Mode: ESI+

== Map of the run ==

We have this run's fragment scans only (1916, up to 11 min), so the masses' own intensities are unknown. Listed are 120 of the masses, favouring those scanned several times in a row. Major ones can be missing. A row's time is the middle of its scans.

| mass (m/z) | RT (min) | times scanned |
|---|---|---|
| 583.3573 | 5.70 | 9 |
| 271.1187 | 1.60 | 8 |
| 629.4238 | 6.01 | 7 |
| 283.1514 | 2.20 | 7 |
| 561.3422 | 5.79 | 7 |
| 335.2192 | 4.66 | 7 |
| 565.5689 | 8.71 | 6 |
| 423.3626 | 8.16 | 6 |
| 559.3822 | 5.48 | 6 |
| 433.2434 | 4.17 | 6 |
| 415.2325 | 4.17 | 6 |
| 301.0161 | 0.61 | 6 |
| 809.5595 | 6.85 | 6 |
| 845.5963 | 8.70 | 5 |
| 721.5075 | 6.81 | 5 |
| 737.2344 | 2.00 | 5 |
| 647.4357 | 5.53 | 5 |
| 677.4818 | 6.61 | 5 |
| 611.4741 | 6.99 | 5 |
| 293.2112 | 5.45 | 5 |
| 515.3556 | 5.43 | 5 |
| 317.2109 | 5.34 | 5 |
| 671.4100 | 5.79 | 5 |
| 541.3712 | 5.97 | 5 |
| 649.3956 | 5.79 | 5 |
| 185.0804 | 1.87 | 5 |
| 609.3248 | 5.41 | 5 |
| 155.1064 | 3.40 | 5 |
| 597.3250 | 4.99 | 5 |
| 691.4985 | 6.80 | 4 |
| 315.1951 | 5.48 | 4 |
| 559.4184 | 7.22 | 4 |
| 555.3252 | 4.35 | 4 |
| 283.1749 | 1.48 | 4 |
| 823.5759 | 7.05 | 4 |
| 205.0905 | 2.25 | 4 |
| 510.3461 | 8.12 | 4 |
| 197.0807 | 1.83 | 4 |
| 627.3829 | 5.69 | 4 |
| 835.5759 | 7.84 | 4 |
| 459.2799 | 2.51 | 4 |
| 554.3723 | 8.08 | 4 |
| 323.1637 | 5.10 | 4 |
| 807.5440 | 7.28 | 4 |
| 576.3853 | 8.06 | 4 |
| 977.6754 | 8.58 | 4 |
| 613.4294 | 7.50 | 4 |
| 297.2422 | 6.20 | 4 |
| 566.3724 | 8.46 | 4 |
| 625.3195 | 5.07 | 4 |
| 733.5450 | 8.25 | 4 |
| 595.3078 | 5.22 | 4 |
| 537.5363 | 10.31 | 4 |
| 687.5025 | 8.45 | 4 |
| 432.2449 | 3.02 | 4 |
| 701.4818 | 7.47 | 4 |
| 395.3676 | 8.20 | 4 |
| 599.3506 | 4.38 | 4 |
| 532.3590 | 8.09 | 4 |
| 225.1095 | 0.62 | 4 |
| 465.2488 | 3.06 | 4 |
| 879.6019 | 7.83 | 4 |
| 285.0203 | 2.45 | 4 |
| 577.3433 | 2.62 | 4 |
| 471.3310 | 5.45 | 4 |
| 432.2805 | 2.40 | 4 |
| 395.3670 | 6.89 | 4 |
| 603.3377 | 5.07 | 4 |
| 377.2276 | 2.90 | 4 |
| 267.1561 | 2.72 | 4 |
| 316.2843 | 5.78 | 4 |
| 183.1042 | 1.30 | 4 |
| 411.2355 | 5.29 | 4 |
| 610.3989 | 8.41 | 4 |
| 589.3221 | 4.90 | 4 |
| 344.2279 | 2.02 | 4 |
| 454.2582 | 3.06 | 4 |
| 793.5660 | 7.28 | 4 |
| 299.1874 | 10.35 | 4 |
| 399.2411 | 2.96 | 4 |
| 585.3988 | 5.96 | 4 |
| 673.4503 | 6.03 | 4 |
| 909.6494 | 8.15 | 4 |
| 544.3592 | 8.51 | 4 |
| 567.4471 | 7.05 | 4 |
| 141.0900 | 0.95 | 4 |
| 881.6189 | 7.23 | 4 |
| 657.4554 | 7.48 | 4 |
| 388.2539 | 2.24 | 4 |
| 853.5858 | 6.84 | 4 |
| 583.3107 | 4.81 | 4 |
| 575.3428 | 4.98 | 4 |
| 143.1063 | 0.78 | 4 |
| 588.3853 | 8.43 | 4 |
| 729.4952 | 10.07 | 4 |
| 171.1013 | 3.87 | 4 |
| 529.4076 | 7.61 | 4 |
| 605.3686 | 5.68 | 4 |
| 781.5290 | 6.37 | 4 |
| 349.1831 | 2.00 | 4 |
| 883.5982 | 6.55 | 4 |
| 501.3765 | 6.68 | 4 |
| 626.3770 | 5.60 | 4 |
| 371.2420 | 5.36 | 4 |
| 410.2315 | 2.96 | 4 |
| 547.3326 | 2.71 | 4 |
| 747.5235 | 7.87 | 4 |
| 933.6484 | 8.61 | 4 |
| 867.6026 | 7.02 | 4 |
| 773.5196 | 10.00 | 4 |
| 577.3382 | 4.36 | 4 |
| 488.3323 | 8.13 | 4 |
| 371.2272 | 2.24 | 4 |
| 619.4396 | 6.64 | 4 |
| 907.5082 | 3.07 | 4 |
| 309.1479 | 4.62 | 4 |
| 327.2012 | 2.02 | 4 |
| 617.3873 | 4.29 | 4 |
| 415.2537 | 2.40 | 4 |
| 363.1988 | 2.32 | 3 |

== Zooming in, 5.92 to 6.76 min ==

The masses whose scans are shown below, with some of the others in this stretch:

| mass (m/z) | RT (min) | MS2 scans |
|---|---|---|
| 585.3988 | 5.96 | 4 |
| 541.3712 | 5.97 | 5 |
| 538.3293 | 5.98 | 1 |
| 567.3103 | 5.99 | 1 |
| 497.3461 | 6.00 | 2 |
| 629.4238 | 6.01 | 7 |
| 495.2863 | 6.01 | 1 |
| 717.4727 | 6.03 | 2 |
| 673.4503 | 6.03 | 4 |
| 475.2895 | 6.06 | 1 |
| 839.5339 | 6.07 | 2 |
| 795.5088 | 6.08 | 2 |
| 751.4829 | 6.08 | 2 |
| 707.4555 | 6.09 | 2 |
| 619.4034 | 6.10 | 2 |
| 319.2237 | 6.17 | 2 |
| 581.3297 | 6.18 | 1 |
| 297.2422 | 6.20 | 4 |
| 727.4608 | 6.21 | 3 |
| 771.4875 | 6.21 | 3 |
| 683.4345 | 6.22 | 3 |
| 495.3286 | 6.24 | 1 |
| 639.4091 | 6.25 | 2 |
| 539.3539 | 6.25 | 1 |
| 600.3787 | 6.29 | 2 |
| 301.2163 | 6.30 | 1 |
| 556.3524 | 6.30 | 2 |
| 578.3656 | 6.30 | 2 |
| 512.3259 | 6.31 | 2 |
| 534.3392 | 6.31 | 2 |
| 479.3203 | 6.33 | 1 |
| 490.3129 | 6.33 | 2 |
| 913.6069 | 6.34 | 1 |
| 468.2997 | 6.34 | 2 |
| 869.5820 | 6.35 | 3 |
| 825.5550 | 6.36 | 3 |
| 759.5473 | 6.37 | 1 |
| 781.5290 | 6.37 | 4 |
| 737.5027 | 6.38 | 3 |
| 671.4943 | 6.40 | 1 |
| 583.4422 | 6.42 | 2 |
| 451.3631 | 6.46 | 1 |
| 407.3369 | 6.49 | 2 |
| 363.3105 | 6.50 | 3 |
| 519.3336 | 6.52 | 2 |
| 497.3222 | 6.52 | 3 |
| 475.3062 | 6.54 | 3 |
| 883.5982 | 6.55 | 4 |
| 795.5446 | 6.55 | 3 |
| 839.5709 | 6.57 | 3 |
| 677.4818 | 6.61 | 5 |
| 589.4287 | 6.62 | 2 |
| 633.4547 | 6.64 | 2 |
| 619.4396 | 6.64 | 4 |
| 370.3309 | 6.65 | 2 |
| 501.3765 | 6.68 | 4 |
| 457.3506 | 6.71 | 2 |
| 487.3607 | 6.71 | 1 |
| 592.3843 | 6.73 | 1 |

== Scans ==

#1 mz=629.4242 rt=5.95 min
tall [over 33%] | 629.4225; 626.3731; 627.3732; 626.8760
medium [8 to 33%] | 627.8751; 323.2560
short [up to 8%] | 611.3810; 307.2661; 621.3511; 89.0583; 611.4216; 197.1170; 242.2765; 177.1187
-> No confident match or formula.

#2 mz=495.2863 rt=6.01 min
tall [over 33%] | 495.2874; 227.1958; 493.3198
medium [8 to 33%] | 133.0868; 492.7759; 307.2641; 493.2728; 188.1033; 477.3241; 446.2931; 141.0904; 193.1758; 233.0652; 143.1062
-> Fragments with one fitting formula: 143.1062 C8H15O2+.

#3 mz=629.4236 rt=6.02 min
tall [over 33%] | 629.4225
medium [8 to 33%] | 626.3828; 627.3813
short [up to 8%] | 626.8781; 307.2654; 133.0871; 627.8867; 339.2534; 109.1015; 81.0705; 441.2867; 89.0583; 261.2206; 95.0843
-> Fragments with one fitting formula: 109.1015 C8H13+.

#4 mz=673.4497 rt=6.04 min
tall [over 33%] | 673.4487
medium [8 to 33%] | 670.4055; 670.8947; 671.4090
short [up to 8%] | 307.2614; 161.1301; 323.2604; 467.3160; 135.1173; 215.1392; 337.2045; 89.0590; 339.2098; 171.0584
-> Fragments with one fitting formula: 135.1173 C10H15+, 89.0590 C4H9O2+. Commonly read as 89.0590 (polyethylene glycol unit), though other structures fit.

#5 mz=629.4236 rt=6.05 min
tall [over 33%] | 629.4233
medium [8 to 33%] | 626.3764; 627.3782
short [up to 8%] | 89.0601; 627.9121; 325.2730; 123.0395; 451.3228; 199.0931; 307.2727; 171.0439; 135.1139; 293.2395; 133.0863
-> Fragments with one fitting formula: 133.0863 C6H13O3+, 89.0601 C4H9O2+. Commonly read as 89.0601 (polyethylene glycol unit), though other structures fit.

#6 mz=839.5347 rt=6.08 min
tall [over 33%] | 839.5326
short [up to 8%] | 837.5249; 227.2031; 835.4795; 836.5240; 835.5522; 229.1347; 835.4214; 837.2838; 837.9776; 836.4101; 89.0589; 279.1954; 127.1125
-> Ion formula probably C40H80NaO16+. Another ion of the same compound would help confirm this.

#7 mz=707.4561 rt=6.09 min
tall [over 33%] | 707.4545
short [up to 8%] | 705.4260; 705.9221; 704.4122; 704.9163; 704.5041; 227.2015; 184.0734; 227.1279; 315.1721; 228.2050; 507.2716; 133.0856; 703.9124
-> Ion formula probably C34H68NaO13+. A better scan would help confirm this.

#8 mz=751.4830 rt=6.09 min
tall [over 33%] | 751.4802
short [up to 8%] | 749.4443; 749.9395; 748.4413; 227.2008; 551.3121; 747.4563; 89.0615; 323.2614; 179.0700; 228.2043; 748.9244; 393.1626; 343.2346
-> Ion formula probably C36H72NaO14+. A better scan would help confirm this.

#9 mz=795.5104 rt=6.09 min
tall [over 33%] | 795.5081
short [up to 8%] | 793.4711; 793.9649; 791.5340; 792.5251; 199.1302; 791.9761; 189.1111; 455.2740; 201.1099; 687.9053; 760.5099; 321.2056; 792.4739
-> Ion formula probably C38H76NaO15+. Another ion of the same compound would help confirm this.

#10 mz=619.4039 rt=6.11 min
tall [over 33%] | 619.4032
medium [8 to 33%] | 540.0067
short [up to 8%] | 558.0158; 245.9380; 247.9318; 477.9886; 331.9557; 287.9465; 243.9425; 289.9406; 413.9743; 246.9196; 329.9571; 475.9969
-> Ion formula probably C30H60NaO11+. A better scan would help confirm this.

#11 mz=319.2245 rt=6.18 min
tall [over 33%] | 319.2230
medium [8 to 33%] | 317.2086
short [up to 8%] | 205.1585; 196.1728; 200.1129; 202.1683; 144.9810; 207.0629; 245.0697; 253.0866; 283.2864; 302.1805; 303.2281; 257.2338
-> Ion formula C18H32NaO3+; adduct and structure open. Another ion of the same compound would help confirm this.

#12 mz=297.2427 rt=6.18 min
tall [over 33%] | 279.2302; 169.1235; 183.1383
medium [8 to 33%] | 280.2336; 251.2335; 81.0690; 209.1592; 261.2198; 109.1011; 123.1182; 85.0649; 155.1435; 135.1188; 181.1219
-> Ion formula C18H33O3+; adduct and structure open. A better scan would help confirm this.
Assigned peaks:
279.2302: C18H31O2+ (loss of H2O)
261.2198: C18H29O+ (loss of 2 H2O)
183.1383: C11H19O2+
181.1219: C11H17O2+
155.1435: C10H19O+
109.1011: C8H13+
85.0649: C5H9O+
81.0690: C6H9+

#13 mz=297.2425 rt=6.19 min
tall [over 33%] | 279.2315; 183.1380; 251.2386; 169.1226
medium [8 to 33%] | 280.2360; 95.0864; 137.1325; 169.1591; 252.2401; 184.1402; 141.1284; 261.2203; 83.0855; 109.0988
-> Likely formula C18H32O3 ([M+H]+, ion C18H33O3+).
Assigned peaks:
279.2315: C18H31O2+ (loss of H2O)
261.2203: C18H29O+ (loss of 2 H2O)
183.1380: C11H19O2+
169.1591: C11H21O+
169.1226: C10H17O2+
137.1325: C10H17+
83.0855: C6H11+

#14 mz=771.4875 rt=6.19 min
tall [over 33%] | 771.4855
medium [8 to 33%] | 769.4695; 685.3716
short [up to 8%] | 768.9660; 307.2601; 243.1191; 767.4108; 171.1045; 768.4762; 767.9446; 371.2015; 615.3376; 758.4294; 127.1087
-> Ion formula probably C41H71O13+. A better scan would help confirm this.

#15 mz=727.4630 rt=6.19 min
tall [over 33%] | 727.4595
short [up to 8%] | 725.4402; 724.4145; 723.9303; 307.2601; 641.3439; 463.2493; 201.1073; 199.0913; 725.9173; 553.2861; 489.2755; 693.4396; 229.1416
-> Ion formula probably C39H67O12+. A better scan would help confirm this.

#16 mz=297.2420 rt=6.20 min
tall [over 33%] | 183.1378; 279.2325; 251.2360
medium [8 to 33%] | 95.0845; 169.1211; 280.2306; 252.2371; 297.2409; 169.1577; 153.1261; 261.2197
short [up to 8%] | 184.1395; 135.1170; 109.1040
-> Likely formula C18H32O3 ([M+H]+, ion C18H33O3+).
Assigned peaks:
297.2409: C18H33O3+ (precursor)
279.2325: C18H31O2+ (loss of H2O)
261.2197: C18H29O+ (loss of 2 H2O)
251.2360: C17H31O+ (loss of CH2O2)
183.1378: C11H19O2+
169.1577: C11H21O+
169.1211: C10H17O2+
153.1261: C10H17O+
135.1170: C10H15+
95.0845: C7H11+

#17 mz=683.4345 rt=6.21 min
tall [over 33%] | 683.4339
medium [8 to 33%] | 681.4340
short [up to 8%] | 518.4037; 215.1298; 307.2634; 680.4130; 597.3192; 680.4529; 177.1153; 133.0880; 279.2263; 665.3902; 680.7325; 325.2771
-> Ion formula probably C37H63O11+. A better scan would help confirm this.

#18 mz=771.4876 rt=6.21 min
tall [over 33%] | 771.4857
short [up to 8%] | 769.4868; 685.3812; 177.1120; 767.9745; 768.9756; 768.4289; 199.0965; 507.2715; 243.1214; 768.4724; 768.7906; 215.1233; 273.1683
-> Ion formula probably C41H71O13+. A better scan would help confirm this.

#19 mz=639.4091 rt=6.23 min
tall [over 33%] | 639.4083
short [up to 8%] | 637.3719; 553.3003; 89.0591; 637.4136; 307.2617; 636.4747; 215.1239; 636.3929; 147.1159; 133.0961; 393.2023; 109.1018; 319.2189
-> Ion formula probably C35H59O10+. A better scan would help confirm this.

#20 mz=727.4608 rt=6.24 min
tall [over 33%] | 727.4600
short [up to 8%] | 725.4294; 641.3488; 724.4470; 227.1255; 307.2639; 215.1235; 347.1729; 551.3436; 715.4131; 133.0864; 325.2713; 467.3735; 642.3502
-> Ion formula probably C39H67O12+. A better scan would help confirm this.

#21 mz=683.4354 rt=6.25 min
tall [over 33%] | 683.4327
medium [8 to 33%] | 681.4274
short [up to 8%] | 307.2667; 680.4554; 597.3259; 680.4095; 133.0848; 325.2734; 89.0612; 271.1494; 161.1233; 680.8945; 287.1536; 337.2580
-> Ion formula probably C37H63O11+. A better scan would help confirm this.

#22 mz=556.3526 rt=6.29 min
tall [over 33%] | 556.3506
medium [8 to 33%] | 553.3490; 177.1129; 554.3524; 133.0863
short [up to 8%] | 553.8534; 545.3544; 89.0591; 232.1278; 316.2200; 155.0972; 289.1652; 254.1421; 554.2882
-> Fragments with one fitting formula: 133.0863 C6H13O3+, 89.0591 C4H9O2+. Commonly read as 133.0863 (polyethylene glycol unit), 89.0591 (polyethylene glycol unit), though other structures fit.

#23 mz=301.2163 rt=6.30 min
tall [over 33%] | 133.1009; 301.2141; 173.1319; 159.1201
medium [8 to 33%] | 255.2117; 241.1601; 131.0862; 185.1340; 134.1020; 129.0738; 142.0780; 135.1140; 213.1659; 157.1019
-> Ion formula C20H29O2+; adduct and structure open.

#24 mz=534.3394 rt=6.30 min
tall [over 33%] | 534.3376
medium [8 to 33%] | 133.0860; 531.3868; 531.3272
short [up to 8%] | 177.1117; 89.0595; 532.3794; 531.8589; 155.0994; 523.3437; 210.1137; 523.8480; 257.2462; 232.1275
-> Fragments with one fitting formula: 133.0860 C6H13O3+, 89.0595 C4H9O2+. Commonly read as 133.0860 (polyethylene glycol unit), 89.0595 (polyethylene glycol unit), though other structures fit.

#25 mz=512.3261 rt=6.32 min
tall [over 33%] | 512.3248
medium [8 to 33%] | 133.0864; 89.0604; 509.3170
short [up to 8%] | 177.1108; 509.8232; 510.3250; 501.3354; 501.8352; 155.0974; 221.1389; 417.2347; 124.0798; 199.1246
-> Fragments with one fitting formula: 133.0864 C6H13O3+. Commonly read as 133.0864 (polyethylene glycol unit), though other structures fit.

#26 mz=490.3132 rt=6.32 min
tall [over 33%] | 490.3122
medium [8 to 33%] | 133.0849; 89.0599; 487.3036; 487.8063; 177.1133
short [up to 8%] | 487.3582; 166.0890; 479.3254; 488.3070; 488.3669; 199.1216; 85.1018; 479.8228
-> Fragments with one fitting formula: 89.0599 C4H9O2+. Commonly read as 89.0599 (polyethylene glycol unit), though other structures fit.

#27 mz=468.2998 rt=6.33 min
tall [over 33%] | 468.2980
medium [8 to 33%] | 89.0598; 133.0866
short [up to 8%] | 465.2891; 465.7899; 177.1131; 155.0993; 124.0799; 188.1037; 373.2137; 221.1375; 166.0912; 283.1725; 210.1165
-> Fragments with one fitting formula: 89.0598 C4H9O2+. Commonly read as 89.0598 (polyethylene glycol unit), though other structures fit.

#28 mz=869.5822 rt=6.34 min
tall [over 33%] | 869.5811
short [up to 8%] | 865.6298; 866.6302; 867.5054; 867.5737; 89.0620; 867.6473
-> Ion formula probably C42H86NaO16+. Another ion of the same compound would help confirm this.

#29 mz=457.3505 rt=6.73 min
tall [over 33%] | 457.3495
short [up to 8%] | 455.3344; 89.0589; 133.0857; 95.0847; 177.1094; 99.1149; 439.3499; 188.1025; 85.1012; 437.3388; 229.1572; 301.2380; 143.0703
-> Fragments with one fitting formula: 143.0703 C7H11O3+, 133.0857 C6H13O3+, 95.0847 C7H11+, 89.0589 C4H9O2+, 85.1012 C6H13+. Commonly read as 133.0857 (polyethylene glycol unit), 89.0589 (polyethylene glycol unit), though other structures fit. Ranked ion formulas (unconfirmed): C26H49O6+ 0.12.

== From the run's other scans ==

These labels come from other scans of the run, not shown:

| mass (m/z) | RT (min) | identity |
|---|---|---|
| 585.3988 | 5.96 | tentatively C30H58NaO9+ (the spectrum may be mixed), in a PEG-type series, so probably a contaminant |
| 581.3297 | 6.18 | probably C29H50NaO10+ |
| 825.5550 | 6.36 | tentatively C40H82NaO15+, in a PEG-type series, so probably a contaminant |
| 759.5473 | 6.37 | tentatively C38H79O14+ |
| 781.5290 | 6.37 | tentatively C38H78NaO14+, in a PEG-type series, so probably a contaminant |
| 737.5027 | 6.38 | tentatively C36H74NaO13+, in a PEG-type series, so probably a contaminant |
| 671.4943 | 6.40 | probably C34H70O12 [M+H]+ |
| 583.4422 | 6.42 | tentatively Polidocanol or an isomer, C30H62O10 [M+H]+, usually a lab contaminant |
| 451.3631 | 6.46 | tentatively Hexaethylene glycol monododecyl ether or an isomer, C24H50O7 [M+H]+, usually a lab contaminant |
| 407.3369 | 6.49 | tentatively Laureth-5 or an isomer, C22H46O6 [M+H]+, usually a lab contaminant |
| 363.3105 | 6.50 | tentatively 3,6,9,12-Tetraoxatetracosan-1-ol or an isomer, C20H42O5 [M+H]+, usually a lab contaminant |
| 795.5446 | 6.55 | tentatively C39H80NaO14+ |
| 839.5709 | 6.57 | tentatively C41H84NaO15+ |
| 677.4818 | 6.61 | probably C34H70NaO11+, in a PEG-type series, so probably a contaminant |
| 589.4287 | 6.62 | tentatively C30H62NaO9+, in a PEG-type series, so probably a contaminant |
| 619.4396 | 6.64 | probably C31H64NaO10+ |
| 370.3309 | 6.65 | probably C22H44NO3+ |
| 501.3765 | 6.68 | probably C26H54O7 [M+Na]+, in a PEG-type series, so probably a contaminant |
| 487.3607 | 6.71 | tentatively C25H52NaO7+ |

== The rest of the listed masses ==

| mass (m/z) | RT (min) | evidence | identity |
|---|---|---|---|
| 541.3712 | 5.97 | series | likely an ethoxylated polymer, one of a series with steps of C2H4O |
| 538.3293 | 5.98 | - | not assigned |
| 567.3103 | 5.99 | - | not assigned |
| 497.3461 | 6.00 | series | likely an ethoxylated polymer, one of a series with steps of C2H4O |
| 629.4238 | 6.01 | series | likely an ethoxylated polymer, one of a series with steps of C2H4O |
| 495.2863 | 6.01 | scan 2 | not assigned |
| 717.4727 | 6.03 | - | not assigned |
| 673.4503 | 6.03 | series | likely an ethoxylated polymer, one of a series with steps of C2H4O |
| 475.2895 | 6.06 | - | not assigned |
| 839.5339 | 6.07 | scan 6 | tentatively C40H80NaO16+, in a PEG-type series, so probably a contaminant |
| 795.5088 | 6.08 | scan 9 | tentatively C38H76NaO15+, in a PEG-type series, so probably a contaminant |
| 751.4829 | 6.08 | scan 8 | tentatively C36H72NaO14+, in a PEG-type series, so probably a contaminant |
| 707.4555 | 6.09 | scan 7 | tentatively C34H68NaO13+, in a PEG-type series, so probably a contaminant |
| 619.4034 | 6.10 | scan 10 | tentatively C30H60NaO11+ |
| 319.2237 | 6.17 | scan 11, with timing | probably [M+Na]+ of the molecule that gives 297.2422 (C18H32O3) |
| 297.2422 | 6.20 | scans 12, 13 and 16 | probably C18H32O3 [M+H]+ |
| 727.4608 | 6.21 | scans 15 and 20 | tentatively C39H67O12+ |
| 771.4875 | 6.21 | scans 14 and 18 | tentatively C41H71O13+ |
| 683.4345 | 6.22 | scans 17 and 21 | tentatively C37H63O11+ |
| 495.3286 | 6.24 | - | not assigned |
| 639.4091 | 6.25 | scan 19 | tentatively C35H59O10+ |
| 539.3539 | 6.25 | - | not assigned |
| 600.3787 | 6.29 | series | likely an ethoxylated polymer, one of a series with steps of C2H4O |
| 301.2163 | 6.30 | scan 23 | probably C20H29O2+ |
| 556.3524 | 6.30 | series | likely an ethoxylated polymer, one of a series with steps of C2H4O |
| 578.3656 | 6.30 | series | likely an ethoxylated polymer, one of a series with steps of C2H4O |
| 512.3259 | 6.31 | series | likely an ethoxylated polymer, one of a series with steps of C2H4O |
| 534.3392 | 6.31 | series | likely an ethoxylated polymer, one of a series with steps of C2H4O |
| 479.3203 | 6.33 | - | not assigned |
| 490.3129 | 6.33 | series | likely an ethoxylated polymer, one of a series with steps of C2H4O |
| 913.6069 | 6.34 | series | likely an ethoxylated polymer, one of a series with steps of C2H4O |
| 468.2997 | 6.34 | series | likely an ethoxylated polymer, one of a series with steps of C2H4O |
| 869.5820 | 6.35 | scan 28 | tentatively C42H86NaO16+, in a PEG-type series, so probably a contaminant |
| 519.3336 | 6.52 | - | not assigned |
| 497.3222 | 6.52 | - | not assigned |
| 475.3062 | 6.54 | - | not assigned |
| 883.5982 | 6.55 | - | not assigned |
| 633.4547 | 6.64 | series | likely an ethoxylated polymer, one of a series with steps of C2H4O |
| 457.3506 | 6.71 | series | likely an ethoxylated polymer, one of a series with steps of C2H4O |
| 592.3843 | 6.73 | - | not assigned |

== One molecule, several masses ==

- At 6.20 min, 2 masses probably come from one molecule, C18H32O3: 297.2422 [M+H]+ and 319.2237 [M+Na]+.